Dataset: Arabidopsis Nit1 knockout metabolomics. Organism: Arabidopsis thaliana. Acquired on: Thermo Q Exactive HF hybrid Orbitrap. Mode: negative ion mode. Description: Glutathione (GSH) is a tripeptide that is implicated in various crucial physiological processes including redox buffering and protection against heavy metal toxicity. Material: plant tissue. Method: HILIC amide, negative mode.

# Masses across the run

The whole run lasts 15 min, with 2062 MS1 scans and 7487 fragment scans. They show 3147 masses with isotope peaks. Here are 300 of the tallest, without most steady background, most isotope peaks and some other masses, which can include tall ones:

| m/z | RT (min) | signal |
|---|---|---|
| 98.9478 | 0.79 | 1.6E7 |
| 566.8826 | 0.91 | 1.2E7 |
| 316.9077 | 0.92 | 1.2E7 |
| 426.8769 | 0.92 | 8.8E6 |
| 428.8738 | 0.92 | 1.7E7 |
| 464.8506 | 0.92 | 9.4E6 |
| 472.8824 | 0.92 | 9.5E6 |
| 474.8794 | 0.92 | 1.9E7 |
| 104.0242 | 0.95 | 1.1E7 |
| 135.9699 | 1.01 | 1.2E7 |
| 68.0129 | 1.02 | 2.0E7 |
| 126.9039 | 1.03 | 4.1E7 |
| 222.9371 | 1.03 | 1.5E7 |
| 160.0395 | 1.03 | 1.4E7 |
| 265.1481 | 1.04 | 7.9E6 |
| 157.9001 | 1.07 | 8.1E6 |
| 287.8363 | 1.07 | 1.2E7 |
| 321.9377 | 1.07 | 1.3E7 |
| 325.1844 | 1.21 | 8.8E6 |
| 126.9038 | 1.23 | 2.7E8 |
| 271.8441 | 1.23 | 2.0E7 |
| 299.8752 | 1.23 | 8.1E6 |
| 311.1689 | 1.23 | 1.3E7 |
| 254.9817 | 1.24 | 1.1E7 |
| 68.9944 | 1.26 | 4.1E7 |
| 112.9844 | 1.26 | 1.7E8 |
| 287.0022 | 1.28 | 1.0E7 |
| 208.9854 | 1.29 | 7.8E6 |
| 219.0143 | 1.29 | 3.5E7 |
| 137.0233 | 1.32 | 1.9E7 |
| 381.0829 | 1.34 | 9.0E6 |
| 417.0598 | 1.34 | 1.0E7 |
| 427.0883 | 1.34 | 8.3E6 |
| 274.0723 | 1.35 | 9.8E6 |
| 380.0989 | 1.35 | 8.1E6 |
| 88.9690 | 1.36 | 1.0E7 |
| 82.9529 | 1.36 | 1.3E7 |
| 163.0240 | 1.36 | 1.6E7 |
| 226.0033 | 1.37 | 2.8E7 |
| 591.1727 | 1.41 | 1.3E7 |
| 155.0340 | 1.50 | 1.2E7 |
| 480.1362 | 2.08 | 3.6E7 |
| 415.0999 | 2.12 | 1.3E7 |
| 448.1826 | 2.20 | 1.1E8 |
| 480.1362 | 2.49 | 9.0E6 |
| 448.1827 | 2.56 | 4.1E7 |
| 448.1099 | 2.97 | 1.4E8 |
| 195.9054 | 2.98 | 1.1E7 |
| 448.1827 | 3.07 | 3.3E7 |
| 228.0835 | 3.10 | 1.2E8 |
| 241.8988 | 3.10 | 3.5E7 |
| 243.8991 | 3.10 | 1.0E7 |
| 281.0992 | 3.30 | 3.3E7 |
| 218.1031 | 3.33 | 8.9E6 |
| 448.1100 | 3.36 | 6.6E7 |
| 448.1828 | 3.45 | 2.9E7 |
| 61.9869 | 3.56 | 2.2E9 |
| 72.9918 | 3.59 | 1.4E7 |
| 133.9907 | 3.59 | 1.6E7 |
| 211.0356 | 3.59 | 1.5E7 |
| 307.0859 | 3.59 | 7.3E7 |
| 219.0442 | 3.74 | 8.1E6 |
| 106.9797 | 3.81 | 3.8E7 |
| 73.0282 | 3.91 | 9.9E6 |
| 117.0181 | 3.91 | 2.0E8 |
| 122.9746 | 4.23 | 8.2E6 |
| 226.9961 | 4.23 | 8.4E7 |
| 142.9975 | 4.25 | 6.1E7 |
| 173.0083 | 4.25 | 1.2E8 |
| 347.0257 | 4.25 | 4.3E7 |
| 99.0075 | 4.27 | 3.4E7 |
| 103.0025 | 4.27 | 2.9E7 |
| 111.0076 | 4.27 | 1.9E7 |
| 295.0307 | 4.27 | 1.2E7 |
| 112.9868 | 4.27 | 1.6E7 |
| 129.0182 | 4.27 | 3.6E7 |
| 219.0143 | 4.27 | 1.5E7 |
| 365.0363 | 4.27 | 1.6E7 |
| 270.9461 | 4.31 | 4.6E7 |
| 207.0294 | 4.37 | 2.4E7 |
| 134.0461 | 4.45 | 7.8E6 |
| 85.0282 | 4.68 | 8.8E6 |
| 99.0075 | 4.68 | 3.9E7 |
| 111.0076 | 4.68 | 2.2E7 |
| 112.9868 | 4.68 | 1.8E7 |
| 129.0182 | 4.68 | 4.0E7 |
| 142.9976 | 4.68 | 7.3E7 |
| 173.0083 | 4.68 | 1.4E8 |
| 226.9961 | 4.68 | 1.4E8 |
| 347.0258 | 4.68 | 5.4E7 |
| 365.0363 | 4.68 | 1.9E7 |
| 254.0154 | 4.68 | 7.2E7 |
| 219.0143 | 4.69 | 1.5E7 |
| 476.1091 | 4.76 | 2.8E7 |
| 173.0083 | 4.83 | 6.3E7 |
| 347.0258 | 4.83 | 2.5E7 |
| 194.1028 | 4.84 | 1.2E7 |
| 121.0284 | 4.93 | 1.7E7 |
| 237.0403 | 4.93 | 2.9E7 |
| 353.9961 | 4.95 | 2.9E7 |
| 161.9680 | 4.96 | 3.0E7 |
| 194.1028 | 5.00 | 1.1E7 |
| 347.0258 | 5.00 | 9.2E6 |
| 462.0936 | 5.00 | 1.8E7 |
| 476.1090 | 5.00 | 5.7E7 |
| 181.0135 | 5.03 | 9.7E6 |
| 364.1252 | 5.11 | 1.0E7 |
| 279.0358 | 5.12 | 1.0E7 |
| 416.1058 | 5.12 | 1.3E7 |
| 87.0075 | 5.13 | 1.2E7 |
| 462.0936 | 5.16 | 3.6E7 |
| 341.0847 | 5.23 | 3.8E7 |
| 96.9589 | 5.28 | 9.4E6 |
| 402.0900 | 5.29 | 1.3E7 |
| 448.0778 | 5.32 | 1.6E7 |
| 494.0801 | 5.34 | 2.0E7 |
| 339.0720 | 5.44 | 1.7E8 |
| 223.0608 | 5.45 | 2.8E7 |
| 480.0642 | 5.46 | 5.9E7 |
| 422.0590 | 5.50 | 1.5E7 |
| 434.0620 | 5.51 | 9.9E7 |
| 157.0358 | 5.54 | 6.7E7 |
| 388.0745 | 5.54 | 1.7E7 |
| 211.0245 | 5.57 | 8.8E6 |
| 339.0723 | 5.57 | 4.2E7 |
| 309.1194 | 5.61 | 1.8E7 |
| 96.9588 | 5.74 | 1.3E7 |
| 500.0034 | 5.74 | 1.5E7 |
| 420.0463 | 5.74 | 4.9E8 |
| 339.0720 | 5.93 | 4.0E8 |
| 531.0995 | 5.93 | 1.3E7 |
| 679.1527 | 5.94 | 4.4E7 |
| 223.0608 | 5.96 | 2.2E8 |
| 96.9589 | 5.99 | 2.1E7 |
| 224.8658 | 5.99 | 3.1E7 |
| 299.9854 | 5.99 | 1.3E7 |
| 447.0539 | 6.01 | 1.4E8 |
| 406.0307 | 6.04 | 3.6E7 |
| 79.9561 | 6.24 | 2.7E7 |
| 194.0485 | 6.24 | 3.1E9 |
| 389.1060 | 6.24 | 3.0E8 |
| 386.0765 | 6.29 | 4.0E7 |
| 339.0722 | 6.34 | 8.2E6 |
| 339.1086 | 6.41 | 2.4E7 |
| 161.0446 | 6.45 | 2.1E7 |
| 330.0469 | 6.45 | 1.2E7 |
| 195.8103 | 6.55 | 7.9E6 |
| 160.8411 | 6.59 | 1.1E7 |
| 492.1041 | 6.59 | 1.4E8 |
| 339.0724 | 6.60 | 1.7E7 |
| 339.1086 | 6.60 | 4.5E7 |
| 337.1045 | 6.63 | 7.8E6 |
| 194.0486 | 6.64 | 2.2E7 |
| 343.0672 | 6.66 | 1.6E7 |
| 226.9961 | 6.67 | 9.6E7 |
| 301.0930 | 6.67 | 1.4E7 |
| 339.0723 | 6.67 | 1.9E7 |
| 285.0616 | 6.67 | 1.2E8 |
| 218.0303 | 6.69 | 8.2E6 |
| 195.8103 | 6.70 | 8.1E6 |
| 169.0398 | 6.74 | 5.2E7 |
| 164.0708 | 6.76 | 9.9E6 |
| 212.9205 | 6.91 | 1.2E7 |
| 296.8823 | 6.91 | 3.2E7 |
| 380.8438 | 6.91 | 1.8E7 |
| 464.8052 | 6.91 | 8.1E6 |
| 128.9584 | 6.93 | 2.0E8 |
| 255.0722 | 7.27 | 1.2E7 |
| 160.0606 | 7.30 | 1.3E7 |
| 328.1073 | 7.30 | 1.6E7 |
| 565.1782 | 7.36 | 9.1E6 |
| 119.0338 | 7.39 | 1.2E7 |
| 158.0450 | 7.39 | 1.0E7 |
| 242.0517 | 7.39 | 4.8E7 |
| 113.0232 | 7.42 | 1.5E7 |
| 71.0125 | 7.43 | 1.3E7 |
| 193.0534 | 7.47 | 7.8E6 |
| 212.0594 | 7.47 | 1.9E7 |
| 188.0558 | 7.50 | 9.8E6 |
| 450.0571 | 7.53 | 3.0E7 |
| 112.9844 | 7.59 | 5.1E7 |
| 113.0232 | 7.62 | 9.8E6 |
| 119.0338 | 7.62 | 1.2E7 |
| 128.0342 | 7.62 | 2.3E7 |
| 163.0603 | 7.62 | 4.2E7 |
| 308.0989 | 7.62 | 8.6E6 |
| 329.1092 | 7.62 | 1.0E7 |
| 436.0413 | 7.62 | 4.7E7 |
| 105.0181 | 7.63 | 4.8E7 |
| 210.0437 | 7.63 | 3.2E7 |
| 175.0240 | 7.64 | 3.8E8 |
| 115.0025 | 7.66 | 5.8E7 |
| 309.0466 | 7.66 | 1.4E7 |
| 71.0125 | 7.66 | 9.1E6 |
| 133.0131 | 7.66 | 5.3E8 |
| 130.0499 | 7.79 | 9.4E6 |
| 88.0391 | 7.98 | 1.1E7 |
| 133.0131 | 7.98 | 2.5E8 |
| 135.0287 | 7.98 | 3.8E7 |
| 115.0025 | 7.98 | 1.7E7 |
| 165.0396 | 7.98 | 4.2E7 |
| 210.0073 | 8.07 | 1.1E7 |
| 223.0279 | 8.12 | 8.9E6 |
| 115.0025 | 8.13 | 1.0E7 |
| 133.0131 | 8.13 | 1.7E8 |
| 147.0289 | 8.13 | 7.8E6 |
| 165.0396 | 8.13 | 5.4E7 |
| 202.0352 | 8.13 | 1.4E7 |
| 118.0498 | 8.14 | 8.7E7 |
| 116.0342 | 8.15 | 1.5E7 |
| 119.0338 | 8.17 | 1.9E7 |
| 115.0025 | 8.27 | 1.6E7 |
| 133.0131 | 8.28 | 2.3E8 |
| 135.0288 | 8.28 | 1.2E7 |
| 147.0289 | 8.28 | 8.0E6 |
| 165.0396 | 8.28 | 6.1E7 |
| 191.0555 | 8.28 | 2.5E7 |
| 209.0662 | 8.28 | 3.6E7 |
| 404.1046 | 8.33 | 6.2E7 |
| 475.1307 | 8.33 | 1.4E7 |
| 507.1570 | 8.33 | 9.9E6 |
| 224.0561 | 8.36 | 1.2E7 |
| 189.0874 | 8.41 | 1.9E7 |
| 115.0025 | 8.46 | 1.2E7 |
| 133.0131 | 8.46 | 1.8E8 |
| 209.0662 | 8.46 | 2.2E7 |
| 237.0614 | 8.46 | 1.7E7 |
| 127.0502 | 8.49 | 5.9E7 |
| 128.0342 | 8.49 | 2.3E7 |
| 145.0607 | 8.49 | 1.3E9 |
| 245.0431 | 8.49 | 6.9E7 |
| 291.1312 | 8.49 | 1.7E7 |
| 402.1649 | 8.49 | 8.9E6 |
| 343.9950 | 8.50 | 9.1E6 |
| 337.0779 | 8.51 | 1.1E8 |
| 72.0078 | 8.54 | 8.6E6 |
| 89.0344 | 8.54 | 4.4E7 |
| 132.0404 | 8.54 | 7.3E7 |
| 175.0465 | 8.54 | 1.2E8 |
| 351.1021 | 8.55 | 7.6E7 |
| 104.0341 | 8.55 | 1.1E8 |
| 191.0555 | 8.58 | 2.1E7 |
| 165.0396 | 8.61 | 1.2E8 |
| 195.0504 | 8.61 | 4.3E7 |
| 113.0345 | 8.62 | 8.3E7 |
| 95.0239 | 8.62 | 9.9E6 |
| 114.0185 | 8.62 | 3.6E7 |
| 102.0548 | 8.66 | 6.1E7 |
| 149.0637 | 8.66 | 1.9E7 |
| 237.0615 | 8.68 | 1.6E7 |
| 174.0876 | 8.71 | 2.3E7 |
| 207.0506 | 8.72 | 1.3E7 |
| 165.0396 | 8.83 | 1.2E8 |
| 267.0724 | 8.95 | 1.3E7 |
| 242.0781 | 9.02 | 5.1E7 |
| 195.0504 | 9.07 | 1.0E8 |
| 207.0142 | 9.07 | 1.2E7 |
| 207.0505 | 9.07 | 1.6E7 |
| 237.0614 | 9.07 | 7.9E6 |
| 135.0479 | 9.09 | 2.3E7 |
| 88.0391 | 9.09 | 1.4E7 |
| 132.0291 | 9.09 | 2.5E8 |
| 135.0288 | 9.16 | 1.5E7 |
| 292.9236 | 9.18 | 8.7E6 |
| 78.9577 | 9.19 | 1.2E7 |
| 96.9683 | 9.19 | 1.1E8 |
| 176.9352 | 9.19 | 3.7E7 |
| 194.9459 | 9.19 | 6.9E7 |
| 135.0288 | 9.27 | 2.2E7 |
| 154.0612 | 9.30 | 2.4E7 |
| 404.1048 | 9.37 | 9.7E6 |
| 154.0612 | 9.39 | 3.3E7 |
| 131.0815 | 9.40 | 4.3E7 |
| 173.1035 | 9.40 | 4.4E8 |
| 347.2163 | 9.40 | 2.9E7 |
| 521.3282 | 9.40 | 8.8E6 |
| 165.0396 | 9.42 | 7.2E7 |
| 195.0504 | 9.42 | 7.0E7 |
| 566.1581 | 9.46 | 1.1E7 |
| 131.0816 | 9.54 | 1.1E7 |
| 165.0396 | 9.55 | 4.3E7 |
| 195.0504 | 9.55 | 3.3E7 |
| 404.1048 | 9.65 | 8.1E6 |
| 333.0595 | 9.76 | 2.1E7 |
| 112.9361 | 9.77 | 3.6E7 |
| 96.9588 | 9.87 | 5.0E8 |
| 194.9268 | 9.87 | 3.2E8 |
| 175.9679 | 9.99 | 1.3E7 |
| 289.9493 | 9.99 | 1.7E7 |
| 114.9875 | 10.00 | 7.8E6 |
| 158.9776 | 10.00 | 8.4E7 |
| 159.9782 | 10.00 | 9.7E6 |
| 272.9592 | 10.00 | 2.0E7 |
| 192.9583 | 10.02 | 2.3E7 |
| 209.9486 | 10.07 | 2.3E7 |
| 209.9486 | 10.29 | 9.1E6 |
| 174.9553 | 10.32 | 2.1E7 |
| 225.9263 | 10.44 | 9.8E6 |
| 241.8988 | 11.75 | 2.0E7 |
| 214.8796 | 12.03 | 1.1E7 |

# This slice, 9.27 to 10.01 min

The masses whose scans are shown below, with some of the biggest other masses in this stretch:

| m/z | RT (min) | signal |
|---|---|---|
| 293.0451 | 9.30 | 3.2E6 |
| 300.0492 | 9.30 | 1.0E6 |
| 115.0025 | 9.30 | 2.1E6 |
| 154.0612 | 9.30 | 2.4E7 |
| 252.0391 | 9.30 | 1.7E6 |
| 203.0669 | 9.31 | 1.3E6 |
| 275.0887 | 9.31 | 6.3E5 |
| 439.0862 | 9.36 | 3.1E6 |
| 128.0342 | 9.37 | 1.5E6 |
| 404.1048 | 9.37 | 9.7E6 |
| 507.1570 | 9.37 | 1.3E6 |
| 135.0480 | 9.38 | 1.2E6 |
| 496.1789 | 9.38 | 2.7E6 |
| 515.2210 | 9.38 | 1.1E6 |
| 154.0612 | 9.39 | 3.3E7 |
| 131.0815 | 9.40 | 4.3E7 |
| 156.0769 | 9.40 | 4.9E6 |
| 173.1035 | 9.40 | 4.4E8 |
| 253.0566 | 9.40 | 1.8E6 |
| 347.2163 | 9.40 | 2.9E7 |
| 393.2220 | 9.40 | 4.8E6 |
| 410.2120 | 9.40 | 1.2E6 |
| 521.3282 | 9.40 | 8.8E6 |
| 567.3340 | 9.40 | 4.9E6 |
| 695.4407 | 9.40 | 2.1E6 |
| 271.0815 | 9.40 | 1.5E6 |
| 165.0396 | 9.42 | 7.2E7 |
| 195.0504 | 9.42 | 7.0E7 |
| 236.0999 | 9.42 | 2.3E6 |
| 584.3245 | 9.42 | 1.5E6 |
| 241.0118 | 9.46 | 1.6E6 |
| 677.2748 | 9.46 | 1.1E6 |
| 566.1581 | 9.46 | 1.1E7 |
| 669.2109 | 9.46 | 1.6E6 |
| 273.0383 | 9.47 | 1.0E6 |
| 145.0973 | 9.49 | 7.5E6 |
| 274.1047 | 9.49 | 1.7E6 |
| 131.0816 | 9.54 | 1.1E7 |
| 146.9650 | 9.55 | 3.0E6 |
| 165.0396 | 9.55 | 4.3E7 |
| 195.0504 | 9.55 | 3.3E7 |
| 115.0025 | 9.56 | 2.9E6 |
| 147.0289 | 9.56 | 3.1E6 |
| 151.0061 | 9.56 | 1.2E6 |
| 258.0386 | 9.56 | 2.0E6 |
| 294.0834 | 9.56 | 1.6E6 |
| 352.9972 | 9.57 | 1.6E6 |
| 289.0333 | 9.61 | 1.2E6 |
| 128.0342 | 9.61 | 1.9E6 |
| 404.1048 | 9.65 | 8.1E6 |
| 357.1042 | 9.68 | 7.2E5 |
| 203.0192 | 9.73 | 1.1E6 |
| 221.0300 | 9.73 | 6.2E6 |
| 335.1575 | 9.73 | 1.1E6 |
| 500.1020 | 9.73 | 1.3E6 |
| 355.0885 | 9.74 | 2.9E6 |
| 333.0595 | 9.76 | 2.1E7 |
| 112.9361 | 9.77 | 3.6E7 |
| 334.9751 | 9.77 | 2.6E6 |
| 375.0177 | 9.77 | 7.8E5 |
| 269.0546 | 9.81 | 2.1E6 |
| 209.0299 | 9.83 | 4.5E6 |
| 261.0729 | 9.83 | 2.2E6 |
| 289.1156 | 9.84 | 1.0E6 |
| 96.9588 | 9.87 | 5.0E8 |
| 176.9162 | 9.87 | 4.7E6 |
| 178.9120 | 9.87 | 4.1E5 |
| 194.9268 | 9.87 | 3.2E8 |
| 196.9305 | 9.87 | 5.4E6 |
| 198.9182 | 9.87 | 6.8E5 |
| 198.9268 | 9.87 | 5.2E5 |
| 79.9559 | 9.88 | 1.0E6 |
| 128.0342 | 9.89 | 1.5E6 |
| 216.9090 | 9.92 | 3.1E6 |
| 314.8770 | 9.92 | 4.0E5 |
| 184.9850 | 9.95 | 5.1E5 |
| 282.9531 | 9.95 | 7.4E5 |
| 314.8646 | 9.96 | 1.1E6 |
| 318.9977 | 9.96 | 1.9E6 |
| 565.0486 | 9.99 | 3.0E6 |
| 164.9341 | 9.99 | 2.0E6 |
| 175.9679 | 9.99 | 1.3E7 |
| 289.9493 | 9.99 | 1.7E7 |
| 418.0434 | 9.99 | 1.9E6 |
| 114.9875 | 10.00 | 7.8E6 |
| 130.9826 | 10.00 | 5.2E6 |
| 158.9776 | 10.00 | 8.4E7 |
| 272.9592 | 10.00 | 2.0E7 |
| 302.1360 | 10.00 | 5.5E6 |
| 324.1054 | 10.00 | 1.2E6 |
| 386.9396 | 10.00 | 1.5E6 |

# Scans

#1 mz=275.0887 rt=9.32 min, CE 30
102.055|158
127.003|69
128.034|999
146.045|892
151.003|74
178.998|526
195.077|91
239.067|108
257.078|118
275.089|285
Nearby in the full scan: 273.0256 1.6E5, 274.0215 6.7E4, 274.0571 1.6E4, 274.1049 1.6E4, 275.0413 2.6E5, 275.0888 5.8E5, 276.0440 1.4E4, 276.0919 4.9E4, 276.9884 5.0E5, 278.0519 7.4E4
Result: Ion formula C10H15N2O7-; adduct and structure open. Estimated probability 1.00. Likely class: Carboxylic acids and derivatives.
Annotated peaks: 275.089 = precursor | 239.067 = C10H11N2O5- (loss of 2 H2O) | 195.077 = C9H11N2O3- (loss of CH4O4) | 146.045 = C5H8NO4- (loss of C5H7NO3) | 128.034 = C5H6NO3- (loss of C5H9NO4) | 127.003 = C5H3O4- (loss of C5H12N2O3) | 102.055 = C4H8NO2- (loss of C6H7NO5)

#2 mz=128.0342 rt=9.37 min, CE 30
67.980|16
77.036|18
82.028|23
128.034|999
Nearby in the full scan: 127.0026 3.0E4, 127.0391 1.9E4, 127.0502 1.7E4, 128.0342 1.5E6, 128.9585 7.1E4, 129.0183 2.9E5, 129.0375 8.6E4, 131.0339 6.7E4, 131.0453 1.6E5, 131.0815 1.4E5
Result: Tentative composition C5H6NO3-. Possibly formed in the source.

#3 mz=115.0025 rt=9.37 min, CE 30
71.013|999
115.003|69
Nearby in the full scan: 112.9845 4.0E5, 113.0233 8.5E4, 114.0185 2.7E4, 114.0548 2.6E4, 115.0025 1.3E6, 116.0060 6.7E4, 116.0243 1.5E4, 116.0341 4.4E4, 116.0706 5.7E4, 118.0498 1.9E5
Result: C4H3O4-; most likely C4H4O4 as [M-H]-. No structure assigned. A better scan would help confirm this. Estimated probability 0.79.
Possible structures for C4H4O4 [M-H]- (probability): Fumaric acid, O=C(O)C=CC(=O)O (31%) | 2-oxooxetane-3-carboxylic acid, O=C(O)C1COC1=O (5%) | 3-hydroxy-4-oxobut-2-enoic acid, O=CC(O)=CC(=O)O (3%) | not listed (61%)
Annotated peaks: 115.003 = precursor | 71.013 = C3H3O2- (loss of CO2)

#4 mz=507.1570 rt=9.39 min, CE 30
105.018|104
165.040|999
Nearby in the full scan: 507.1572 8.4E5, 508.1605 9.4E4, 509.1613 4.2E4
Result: Ion formula C17H31O17-; adduct and structure open. Another ion of the same compound would help confirm this. Estimated probability 0.93.
Annotated peaks: 165.040 = C5H9O6- | 105.018 = C3H5O4-

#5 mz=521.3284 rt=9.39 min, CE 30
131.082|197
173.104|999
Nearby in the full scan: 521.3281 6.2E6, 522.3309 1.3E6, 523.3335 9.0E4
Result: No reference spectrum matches. No confident formula.

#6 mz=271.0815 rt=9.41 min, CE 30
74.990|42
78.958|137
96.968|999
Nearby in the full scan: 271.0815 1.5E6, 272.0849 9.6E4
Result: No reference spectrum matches. Candidate ion formulas, none certain: C6H16N4O6P- 0.30.

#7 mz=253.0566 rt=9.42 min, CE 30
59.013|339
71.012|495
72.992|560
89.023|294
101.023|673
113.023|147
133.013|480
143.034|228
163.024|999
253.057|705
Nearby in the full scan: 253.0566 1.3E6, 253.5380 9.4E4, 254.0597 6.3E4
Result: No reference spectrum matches. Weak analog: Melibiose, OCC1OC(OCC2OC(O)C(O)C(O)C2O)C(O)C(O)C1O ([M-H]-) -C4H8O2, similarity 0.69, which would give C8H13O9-. Candidate ion formulas, none certain: C8H13O9- 0.87. Under C8H13O9-: peaks explained: 163.024 C5H7O6-, 143.034 C6H7O4-, 133.013 C4H5O5-, 113.023 C5H5O3-, 101.023 C4H5O3-, 89.023 C3H5O3-, 72.992 C2HO3-, 71.012 C3H3O2-, 59.013 C2H3O2-. Neutral losses: C6H12O6 to 72.992.

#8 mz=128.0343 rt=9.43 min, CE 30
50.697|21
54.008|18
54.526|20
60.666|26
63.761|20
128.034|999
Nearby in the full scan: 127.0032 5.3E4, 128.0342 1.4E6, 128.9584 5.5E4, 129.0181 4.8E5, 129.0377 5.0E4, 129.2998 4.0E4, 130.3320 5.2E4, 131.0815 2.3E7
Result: Tentative composition C5H6NO3-. A better scan would help confirm this.

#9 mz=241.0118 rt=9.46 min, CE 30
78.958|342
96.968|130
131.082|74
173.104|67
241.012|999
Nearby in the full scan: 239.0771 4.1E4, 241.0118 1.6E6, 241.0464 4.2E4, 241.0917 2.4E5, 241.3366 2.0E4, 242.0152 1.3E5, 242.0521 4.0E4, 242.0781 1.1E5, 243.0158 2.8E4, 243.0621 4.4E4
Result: C6H10O8P-; most likely C6H11O8P as [M-H]-. No structure assigned. Estimated probability 0.86.
Possible structures for C6H11O8P [M-H]- (probability): Inositol cyclic phosphate, O=P1(O)OC2C(O)C(O)C(O)C(O)C2O1 (13%) | O=C1COP(=O)(O)OCC(O)C(O)C1O (4%) | not listed (83%)
Annotated peaks: 241.012 = precursor | 96.968 = H2O4P- (loss of C6H8O4) | 78.958 = O3P- (loss of C6H10O5)

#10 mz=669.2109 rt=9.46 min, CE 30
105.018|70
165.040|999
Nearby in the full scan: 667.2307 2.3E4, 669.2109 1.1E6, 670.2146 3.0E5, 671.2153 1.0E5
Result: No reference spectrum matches. Candidate ion formulas, none certain: C41H33O9- 0.34. Small ions: 105.018 C3H5O4-.

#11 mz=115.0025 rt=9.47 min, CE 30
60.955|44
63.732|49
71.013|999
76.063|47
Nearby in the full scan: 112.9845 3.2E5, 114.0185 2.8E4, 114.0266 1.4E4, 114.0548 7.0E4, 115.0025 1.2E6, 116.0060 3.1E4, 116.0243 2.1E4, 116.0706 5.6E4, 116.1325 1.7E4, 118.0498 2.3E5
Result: C4H3O4-; most likely C4H4O4 as [M-H]-. No structure assigned. A better scan would help confirm this. Estimated probability 0.78.
Possible structures for C4H4O4 [M-H]- (probability): Fumaric acid, O=C(O)C=CC(=O)O (33%) | 3-hydroxy-4-oxobut-2-enoic acid, O=CC(O)=CC(=O)O (3%) | not listed (64%)
Annotated peaks: 71.013 = C3H3O2- (loss of CO2)

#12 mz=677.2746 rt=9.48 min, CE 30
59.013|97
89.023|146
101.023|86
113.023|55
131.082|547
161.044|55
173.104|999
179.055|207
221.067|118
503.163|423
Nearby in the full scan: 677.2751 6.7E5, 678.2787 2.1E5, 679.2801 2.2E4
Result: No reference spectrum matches. No confident formula. Small ions: 113.023 C5H5O3-, 89.023 C3H5O3-, 59.013 C2H3O2-.

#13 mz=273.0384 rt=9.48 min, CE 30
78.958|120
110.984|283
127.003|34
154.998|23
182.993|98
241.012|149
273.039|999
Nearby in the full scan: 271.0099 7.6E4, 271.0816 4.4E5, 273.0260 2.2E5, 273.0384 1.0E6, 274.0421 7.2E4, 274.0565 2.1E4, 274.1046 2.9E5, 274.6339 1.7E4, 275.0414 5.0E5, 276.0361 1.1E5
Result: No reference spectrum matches. No confident formula. Neutral losses: C6H10O5 to 110.984. Small ions: 127.003 C5H3O4-.

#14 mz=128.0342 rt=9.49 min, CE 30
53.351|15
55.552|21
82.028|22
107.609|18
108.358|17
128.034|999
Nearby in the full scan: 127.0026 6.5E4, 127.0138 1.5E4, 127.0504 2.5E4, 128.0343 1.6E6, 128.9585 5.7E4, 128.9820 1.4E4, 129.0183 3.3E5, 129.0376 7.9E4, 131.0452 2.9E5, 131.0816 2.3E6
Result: Tentative composition C5H6NO3-. A better scan would help confirm this.

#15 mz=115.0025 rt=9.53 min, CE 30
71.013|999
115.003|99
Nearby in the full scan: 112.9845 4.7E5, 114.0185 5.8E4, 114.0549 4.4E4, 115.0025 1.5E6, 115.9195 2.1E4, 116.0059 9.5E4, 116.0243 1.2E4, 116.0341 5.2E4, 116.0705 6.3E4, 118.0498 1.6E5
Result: C4H3O4-; most likely C4H4O4 as [M-H]-. No structure assigned. A better scan would help confirm this. Estimated probability 0.78.
Possible structures for C4H4O4 [M-H]- (probability): Fumaric acid, O=C(O)C=CC(=O)O (33%) | 3-hydroxy-4-oxobut-2-enoic acid, O=CC(O)=CC(=O)O (3%) | not listed (64%)
Annotated peaks: 115.003 = precursor | 71.013 = C3H3O2- (loss of CO2)

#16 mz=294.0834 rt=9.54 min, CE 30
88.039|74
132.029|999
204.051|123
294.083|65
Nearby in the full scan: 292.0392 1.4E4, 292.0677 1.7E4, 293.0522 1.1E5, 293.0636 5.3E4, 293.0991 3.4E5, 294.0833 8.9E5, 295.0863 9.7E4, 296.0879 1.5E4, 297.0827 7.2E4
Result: [M-H]- of C10H17NO9; best candidate, uncertain: O=C(O)CC(NCC(=O)C(O)C(O)C(O)CO)C(=O)O. Estimated probability 0.52. Likely class: Carboxylic acids and derivatives.
Possible structures for C10H17NO9 [M-H]- (probability): O=C(O)CC(NCC(=O)C(O)C(O)C(O)CO)C(=O)O (52%) | O=C(O)CC(NCC1(O)OC(CO)C(O)C1O)C(=O)O (4%) | not listed (44%)
Annotated peaks: 294.083 = precursor | 204.051 = C7H10NO6- (loss of C3H6O3) | 132.029 = C4H6NO4- (loss of C6H10O5) | 88.039 = C3H6NO2-

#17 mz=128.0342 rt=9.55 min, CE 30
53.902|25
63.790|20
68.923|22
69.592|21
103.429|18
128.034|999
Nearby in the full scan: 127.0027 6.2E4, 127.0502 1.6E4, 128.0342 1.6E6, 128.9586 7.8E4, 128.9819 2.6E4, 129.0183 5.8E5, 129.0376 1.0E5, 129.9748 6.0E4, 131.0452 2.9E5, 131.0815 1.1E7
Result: Tentative composition C5H6NO3-. A better scan would help confirm this.

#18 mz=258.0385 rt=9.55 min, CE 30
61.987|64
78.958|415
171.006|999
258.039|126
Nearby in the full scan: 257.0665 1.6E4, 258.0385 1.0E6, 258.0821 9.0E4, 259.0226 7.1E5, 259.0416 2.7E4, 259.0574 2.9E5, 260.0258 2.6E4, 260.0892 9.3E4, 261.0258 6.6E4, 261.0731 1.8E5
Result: Ion formula C6H13NO8P-; adduct and structure open. Estimated probability 1.00. Likely class: Glycerophospholipids.
Annotated peaks: 258.039 = precursor | 171.006 = C3H8O6P- (loss of C3H5NO2) | 78.958 = O3P- (loss of C6H13NO5)

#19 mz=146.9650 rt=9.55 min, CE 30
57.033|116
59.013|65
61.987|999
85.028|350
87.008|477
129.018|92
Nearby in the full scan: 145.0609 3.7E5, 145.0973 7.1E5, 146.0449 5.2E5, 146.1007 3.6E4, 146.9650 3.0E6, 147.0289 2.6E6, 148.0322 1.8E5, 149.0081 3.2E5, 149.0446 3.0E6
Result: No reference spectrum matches. No confident formula.

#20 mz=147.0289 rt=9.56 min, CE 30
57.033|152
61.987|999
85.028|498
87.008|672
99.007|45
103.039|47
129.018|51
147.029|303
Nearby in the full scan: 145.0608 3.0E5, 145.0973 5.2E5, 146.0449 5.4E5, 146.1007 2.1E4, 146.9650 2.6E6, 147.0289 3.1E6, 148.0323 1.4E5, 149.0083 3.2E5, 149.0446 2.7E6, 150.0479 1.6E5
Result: Ion formula C5H7O5-; adduct and structure open. Estimated probability 0.92.
Annotated peaks: 147.029 = precursor | 129.018 = C5H5O4- (loss of H2O) | 103.039 = C4H7O3- (loss of CO2) | 99.007 = C4H3O3- (loss of CH4O2) | 87.008 = C3H3O3- (loss of C2H4O2) | 85.028 = C4H5O2- (loss of CH2O3) | 57.033 = C3H5O- (loss of C2H2O4)

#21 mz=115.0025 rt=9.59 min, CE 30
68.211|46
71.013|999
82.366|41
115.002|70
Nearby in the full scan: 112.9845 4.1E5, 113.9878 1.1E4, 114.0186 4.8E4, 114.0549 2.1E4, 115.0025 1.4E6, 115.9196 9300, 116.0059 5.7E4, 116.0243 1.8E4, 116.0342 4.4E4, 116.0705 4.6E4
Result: C4H3O4-; most likely C4H4O4 as [M-H]-. No structure assigned. A better scan would help confirm this. Estimated probability 0.71.
Possible structures for C4H4O4 [M-H]- (probability): Fumaric acid, O=C(O)C=CC(=O)O (27%) | not listed (73%)
Annotated peaks: 115.002 = precursor | 71.013 = C3H3O2- (loss of CO2)

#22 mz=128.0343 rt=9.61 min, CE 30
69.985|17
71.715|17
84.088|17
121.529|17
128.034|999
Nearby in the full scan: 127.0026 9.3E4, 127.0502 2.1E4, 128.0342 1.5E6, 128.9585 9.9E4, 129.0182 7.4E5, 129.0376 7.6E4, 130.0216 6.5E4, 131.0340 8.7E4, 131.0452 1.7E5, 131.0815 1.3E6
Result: Tentative composition C5H6NO3-. A better scan would help confirm this.

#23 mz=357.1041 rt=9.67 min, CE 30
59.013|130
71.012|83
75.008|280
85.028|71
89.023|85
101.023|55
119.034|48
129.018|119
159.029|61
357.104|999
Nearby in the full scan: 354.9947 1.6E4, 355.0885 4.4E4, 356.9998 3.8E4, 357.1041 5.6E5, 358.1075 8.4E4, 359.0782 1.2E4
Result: Lactobionic acid, C12H22O12, [M-H]-, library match (level 2). SMILES O=C(O)C(O)C(O)C(OC1OC(CO)C(O)C(O)C1O)C(O)CO No standard was run, so an isomer is possible. (Lipids and lipid-like molecules > Fatty Acyls).
Annotated peaks: 357.104 = precursor | 159.029 = C6H7O5- (loss of C6H14O7) | 129.018 = C5H5O4- | 119.034 = C4H7O4- | 101.023 = C4H5O3- | 89.023 = C3H5O3- | 85.028 = C4H5O2- | 75.008 = C2H3O3- | 71.012 = C3H3O2- | 59.013 = C2H3O2-

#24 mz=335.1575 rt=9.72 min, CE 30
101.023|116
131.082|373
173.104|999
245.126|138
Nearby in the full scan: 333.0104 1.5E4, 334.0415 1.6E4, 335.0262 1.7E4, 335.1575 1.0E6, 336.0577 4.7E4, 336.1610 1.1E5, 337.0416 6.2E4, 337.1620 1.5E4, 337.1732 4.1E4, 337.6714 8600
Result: C12H23N4O7-; most likely C12H24N4O7 as [M-H]-. No structure assigned. Estimated probability 0.95. Likely class: Carboxylic acids and derivatives.
Possible structures for C12H24N4O7 [M-H]- (probability): NC(N)=NCCCC(NCC(=O)C(O)C(O)C(O)CO)C(=O)O (9%) | NC(N)=NCCCC(N)C(=O)OCC(=O)C(O)C(O)C(O)CO (9%) | N2-Fructopyranosylarginine, N=C(N)NCCCC(NCC1(O)OCC(O)C(O)C1O)C(=O)O (3%) | not listed (79%)
Annotated peaks: 173.104 = C6H13N4O2- (loss of C6H10O5) | 131.082 = C5H11N2O2- | 101.023 = C4H5O3-

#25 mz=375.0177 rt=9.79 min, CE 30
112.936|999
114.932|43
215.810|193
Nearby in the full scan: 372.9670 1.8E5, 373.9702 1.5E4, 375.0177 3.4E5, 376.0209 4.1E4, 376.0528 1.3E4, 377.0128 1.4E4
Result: Reads as inorganic or metal-containing ion. Estimated probability 0.65.

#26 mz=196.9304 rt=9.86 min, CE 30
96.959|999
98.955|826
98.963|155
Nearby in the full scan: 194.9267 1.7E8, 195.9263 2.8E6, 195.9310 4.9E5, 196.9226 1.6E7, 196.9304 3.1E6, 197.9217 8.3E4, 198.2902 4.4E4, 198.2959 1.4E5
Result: Reads as inorganic or metal-containing ion. Estimated probability 0.80. The spectrum may be mixed.

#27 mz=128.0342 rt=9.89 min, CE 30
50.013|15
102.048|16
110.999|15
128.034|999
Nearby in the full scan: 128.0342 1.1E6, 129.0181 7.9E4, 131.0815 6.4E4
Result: Ion formula C5H6NO3-; adduct and structure open. A better scan would help confirm this.

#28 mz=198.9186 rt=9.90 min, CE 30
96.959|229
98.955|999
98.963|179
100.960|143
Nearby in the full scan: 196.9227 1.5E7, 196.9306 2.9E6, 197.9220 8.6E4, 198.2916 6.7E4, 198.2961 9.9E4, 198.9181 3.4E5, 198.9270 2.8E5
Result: Reads as inorganic or metal-containing ion. Estimated probability 0.80.

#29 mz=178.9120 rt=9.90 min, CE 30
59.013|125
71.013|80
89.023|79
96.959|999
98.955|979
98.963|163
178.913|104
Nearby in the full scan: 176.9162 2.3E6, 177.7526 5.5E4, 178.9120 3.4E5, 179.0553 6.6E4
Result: Reads as inorganic or metal-containing ion. Estimated probability 0.80.

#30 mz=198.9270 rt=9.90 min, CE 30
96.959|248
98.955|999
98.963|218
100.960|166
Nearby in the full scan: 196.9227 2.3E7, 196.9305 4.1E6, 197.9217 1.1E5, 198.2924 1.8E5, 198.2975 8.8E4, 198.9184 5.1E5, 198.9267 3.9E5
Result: Reads as inorganic or metal-containing ion. Estimated probability 0.80. The spectrum may be mixed.

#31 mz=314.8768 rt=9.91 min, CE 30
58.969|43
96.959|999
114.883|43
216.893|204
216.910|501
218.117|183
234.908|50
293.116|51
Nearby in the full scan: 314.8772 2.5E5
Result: Reads as inorganic or metal-containing ion. Estimated probability 0.80.

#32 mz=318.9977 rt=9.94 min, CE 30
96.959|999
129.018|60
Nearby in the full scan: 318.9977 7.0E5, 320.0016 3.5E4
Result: C7H11O12S-; most likely C7H12O12S as [M-H]-. No structure assigned. Estimated probability 0.81. Likely class: Organooxygen compounds.
Possible structures for C7H12O12S [M-H]- (probability): O=C(O)C(O)C(O)C(O)C(OS(=O)(=O)O)C(O)C(=O)O (in silico) (9%) | O=C(O)C(O)C(O)C(OS(=O)(=O)O)C(O)C(O)C(=O)O (in silico) (6%) | not listed (85%)
Annotated peaks: 129.018 = C5H5O4- (loss of C2H6O8S) | 96.959 = HO4S-

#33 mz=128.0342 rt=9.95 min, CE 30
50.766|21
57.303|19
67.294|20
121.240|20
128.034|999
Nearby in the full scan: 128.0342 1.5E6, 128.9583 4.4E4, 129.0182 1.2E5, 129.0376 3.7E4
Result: Tentative composition C5H6NO3-. A better scan would help confirm this.

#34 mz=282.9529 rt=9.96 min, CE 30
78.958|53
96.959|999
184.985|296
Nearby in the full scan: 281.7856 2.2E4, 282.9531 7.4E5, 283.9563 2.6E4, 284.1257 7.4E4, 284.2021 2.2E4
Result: Reads as inorganic or metal-containing ion. Estimated probability 0.80.

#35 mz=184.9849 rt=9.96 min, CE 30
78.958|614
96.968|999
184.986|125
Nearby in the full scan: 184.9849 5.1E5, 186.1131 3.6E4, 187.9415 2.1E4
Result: [M-H]- of C3H7O7P; best candidate, uncertain: 3-phosphoglyceric acid, O=C(O)C(O)COP(=O)(O)O. Estimated probability 0.59.
Possible structures for C3H7O7P [M-H]- (probability): 3-phosphoglyceric acid, O=C(O)C(O)COP(=O)(O)O (59%) | 2-phosphoglyceric acid, O=C(O)C(CO)OP(=O)(O)O (22%) | phosphono 2,3-dihydroxypropanoate, O=C(OP(=O)(O)O)C(O)CO (3%) | not listed (16%)
Annotated peaks: 184.986 = precursor | 96.968 = H2O4P- (loss of C3H4O3) | 78.958 = O3P- (loss of C3H6O4)

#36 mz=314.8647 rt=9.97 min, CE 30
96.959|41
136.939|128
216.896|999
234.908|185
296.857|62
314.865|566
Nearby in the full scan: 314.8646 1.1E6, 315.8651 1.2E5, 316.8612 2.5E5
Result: Reads as inorganic or metal-containing ion. Estimated probability 0.80.

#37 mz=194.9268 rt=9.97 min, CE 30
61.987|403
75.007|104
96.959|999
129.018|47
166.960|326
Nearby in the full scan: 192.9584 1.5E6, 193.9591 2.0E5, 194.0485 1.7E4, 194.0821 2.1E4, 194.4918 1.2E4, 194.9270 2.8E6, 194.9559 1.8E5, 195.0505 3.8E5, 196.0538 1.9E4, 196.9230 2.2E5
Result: Reads as inorganic or metal-containing ion. Estimated probability 0.80.

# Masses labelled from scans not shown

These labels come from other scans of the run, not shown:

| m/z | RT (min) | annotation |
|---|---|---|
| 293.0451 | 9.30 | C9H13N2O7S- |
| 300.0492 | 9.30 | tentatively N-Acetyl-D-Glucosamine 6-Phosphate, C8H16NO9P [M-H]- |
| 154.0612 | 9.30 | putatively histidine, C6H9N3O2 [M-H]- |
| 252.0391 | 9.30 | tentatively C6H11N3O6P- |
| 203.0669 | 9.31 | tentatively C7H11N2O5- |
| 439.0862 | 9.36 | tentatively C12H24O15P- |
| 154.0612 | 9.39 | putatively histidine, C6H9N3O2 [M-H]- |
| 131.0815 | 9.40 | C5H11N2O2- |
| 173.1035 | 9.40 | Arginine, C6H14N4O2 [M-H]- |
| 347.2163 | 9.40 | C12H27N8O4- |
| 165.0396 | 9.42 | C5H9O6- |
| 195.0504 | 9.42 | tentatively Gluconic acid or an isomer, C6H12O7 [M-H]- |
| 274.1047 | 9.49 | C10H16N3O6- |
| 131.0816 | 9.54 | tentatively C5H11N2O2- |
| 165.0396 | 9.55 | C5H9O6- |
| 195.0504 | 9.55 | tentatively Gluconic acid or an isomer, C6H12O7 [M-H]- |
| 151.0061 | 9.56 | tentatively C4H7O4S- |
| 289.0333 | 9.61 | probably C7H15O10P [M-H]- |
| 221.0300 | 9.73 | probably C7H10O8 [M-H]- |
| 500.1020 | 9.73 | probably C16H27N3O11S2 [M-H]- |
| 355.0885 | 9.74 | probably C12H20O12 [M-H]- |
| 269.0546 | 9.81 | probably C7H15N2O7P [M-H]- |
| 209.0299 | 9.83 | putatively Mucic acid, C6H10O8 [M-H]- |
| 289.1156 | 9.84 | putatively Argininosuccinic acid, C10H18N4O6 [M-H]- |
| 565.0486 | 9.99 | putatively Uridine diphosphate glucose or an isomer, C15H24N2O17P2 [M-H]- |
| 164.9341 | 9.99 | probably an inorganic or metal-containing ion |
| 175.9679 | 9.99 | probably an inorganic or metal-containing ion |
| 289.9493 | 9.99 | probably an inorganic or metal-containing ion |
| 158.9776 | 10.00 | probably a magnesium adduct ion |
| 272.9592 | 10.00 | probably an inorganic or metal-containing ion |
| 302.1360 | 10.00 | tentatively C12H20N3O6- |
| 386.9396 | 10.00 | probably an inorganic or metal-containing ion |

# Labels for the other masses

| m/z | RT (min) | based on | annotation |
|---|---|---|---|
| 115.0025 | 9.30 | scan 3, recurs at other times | probably C4H4O4 [M-H]- (perhaps background, or a peak's tail) |
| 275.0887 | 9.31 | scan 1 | C10H15N2O7- |
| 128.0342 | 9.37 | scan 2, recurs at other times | tentatively C5H6NO3- (perhaps background, or a peak's tail) |
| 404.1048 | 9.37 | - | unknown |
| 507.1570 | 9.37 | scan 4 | probably C17H31O17- |
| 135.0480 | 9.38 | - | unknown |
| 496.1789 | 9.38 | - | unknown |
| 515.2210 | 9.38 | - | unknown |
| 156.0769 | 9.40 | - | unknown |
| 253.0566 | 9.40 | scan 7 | unknown |
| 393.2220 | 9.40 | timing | probably [M+HCOO]- of the molecule that gives 347.2163 (C12H28N8O4) |
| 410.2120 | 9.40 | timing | probably [M+NO3]- of the molecule that gives 347.2163 (C12H28N8O4) |
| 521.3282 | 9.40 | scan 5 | unknown |
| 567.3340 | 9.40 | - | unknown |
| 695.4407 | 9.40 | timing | probably [2M-H]- of the molecule that gives 347.2163 (C12H28N8O4) |
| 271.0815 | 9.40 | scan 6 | unknown |
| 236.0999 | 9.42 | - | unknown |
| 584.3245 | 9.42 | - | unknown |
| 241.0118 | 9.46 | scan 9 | probably C6H11O8P [M-H]- |
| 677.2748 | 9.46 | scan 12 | unknown |
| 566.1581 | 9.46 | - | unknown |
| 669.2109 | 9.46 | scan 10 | unknown |
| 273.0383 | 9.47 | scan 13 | unknown |
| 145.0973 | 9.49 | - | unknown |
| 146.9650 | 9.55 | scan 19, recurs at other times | unknown (perhaps background, or a peak's tail) |
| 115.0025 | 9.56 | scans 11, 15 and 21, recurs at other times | probably C4H4O4 [M-H]- (perhaps background, or a peak's tail) |
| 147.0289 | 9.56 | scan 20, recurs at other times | C5H7O5- (perhaps background, or a peak's tail) |
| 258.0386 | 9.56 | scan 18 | C6H13NO8P- |
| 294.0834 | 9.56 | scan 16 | tentatively O=C(O)CC(NCC(=O)C(O)C(O)C(O)CO)C(=O)O, C10H17NO9 [M-H]- |
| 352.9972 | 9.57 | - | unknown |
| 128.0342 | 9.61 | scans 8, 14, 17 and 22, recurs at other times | tentatively C5H6NO3- (perhaps background, or a peak's tail) |
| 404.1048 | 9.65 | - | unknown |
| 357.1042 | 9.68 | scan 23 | putatively Lactobionic acid or an isomer, C12H22O12 [M-H]- |
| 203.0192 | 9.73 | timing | probably [M-H-H2O]- of the molecule that gives 221.0300 (C7H10O8) |
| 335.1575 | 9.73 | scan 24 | probably C12H24N4O7 [M-H]- |
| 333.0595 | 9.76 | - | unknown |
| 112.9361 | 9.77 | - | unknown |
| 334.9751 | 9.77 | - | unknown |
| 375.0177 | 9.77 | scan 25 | probably an inorganic or metal-containing ion |
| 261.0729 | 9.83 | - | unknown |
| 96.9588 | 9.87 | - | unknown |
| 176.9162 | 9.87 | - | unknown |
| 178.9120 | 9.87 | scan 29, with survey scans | probably an isotope peak of 176.9162 |
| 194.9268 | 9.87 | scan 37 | probably an inorganic or metal-containing ion |
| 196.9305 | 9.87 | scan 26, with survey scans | probably an isotope peak of 194.9268 |
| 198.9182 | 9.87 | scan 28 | probably an inorganic or metal-containing ion |
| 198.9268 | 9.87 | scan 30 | probably an inorganic or metal-containing ion |
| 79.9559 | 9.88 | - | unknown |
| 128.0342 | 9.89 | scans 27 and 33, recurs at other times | probably C5H6NO3- (perhaps background, or a peak's tail) |
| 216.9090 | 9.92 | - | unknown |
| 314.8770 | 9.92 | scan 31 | probably an inorganic or metal-containing ion |
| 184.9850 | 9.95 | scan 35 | tentatively 3-phosphoglyceric acid, C3H7O7P [M-H]- |
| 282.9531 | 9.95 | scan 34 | probably an inorganic or metal-containing ion |
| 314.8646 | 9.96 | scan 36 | probably an inorganic or metal-containing ion |
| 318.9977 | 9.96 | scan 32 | probably C7H12O12S [M-H]- |
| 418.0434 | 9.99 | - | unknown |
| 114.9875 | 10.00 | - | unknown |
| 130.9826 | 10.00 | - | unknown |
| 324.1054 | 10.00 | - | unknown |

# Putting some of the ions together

- At 9.40 min, 4 masses probably come from one molecule, C12H28N8O4: 347.2163 [M-H]-, 393.2220 [M+HCOO]-, 410.2120 [M+NO3]- and 695.4407 [2M-H]-.
- At 9.73 min, 2 masses probably come from one molecule, C7H10O8: 221.0300 [M-H]- and 203.0192 [M-H-H2O]-.